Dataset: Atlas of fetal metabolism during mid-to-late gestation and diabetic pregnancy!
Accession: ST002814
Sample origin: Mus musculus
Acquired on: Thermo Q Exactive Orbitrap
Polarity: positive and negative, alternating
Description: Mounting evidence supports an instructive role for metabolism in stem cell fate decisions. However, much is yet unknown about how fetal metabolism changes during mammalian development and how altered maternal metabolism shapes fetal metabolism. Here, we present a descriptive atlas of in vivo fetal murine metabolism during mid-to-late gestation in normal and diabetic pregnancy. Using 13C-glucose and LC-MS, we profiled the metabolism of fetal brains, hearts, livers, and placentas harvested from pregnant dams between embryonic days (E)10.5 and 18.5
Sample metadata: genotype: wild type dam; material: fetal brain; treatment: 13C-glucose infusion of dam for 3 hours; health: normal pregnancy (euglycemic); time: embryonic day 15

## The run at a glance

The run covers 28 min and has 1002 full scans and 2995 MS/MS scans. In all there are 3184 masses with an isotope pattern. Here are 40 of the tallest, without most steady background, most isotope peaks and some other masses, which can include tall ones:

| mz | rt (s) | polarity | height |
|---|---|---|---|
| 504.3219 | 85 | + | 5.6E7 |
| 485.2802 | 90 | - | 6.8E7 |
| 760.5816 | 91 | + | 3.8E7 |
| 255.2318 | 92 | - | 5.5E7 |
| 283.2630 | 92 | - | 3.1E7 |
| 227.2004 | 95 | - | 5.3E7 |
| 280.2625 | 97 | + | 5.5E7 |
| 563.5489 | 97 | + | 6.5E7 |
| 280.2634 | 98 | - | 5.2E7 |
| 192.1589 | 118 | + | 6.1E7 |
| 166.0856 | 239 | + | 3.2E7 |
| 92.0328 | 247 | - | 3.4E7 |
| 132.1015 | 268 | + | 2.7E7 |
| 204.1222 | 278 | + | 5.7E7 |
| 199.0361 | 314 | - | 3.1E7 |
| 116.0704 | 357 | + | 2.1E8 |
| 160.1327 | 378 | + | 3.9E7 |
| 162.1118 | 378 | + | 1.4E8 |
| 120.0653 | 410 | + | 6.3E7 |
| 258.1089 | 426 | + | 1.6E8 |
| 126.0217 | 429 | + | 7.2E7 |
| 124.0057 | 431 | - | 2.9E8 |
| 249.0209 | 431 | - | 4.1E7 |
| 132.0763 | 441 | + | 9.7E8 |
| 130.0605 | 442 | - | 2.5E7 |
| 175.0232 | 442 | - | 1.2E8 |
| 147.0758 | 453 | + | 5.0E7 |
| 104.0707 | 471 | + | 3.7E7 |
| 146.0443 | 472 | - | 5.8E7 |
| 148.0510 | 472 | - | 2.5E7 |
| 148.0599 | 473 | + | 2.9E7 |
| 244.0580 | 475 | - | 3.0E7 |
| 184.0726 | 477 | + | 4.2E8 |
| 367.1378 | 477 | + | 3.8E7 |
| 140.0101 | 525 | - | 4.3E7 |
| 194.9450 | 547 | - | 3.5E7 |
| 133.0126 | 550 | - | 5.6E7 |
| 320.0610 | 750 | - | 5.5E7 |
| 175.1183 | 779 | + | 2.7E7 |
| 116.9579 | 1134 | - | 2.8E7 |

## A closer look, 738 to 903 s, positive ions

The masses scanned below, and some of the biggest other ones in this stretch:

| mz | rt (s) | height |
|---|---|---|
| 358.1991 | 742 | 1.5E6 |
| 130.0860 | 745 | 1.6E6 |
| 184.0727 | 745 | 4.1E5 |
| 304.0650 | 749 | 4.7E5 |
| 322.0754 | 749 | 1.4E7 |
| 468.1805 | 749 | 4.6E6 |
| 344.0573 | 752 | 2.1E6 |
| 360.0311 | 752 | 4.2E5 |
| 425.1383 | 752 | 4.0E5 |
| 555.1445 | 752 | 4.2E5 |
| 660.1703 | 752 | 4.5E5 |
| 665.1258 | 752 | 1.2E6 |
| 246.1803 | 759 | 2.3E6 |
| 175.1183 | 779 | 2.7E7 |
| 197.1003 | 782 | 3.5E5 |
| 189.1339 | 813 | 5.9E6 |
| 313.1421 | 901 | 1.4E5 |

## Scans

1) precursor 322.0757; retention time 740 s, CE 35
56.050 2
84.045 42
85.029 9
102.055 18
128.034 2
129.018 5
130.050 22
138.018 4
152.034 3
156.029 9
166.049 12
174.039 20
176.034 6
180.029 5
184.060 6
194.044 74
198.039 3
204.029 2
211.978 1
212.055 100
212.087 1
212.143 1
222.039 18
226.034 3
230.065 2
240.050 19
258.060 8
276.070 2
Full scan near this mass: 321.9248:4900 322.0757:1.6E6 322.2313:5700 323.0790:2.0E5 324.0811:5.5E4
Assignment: C11H16NO10+; most likely C11H15NO10 as [M+H]+. No structure assigned. (p = 1.00)

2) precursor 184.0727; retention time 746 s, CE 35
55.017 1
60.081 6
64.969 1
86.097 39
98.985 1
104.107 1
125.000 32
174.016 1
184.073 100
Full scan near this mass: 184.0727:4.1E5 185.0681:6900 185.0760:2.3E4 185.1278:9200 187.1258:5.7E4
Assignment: Ion formula C5H15NO4P+; adduct and structure open. (p = 1.00)

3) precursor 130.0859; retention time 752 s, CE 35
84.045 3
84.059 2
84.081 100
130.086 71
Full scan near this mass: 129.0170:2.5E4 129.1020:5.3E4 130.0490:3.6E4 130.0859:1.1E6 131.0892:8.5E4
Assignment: C6H12NO2+; most likely C6H11NO2 as [M+H]+. No structure assigned. (p = 0.97).
Ranked candidates for C6H11NO2 [M+H]+:
- Pipecolic acid, O=C(O)C1CCCCN1 0.13
- not listed 0.87

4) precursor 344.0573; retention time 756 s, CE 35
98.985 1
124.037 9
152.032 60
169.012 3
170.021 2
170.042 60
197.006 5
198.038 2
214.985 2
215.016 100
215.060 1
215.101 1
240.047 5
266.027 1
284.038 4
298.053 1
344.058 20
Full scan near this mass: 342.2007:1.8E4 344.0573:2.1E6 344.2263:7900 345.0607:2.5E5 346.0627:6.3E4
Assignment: This mass peaks at the same time as that of scan 1, and the two masses fit one molecule, C11H15NO10, as [M+H]+ there and [M+Na]+ here. That would make the ion C11H15NNaO10+.
Ranked candidates for C11H15NO10 [M+Na]+:
- O=C(O)CCC(NC(=O)CC(O)(CC(=O)O)C(=O)O)C(=O)O 0.16
- O=C(O)CCC(NC(=O)C(O)(CC(=O)O)CC(=O)O)C(=O)O 0.05
- NC(CCC(=O)OC(CC(=O)O)(CC(=O)O)C(=O)O)C(=O)O 0.05
- NC(CCC(=O)O)C(=O)OC(CC(=O)O)(CC(=O)O)C(=O)O 0.04
- not listed 0.70

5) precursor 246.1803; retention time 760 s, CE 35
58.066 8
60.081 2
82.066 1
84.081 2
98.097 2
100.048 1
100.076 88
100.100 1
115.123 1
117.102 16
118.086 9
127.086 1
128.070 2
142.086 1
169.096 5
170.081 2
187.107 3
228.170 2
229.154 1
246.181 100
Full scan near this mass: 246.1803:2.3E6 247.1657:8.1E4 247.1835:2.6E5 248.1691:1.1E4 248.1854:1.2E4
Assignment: C11H24N3O3+; most likely C11H24N3O3 as [M]+. No structure assigned. (p = 0.71). Class: Carboxylic acids and derivatives.
Ranked candidates for C11H24N3O3 [M]+:
- C[N+](C)(C)CC(=O)NCCCCC(N)C(=O)O 0.22
- C[N+](C)(C)CC(=O)NC(CCCCN)C(=O)O (in silico) 0.12
- not listed 0.66

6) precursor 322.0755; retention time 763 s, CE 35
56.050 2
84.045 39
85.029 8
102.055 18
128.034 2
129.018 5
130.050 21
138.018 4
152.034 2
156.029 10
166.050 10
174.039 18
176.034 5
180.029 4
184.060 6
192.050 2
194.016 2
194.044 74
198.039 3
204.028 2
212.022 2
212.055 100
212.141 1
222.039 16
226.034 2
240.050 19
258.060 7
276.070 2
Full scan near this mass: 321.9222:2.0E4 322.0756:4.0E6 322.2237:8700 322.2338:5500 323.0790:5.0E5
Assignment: C11H16NO10+; most likely C11H15NO10 as [M+H]+. No structure assigned. (p = 1.00)

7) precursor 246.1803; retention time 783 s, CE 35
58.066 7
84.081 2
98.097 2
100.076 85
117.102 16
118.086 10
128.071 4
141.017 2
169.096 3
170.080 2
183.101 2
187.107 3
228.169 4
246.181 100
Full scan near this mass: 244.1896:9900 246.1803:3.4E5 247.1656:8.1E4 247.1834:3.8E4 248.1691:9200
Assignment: C11H24N3O3+; most likely C11H24N3O3 as [M]+. No structure assigned. (p = 0.71).
Ranked candidates for C11H24N3O3 [M]+:
- C[N+](C)(C)CC(=O)NCCCCC(N)C(=O)O 0.22
- C[N+](C)(C)CC(=O)NC(CCCCN)C(=O)O (in silico) 0.12
- not listed 0.66

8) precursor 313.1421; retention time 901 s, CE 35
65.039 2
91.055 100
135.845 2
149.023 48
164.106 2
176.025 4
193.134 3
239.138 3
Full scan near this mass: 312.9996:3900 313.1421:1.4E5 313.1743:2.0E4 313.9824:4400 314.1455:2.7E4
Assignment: Ion formula C19H21O4+; adduct and structure open. (p = 1.00)

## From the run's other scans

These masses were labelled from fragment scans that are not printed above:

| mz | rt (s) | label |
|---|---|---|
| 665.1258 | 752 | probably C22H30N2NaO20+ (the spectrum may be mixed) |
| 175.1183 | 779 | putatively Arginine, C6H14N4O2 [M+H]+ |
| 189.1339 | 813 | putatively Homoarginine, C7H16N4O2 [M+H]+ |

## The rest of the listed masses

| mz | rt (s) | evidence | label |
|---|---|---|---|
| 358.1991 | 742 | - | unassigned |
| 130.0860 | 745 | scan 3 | probably C6H11NO2 [M+H]+ |
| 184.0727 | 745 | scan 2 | C5H15NO4P+ |
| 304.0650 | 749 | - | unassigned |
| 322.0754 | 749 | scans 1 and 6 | probably C11H15NO10 [M+H]+ |
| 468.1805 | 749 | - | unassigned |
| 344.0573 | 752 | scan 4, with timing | probably [M+Na]+ of the molecule that gives 322.0754 (C11H15NO10) |
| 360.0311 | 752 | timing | probably [M+K]+ of the molecule that gives 322.0754 (C11H15NO10) |
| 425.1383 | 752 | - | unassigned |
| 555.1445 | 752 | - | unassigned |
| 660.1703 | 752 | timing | probably [2M+NH4]+ of the molecule that gives 322.0754 (C11H15NO10) |
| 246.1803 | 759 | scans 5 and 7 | probably C11H24N3O3 [M]+ |
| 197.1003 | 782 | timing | probably [M+Na]+ of the molecule that gives 175.1183 (putatively Arginine) |
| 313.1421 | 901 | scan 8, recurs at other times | C19H21O4+ (perhaps background, or a peak's tail) |

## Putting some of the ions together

- At 749 s, 4 masses probably come from one molecule, C11H15NO10: 322.0754 [M+H]+, 344.0573 [M+Na]+, 360.0311 [M+K]+ and 660.1703 [2M+NH4]+.
- At 779 s, 2 masses probably come from one molecule, putatively Arginine (C6H14N4O2): 175.1183 [M+H]+ and 197.1003 [M+Na]+.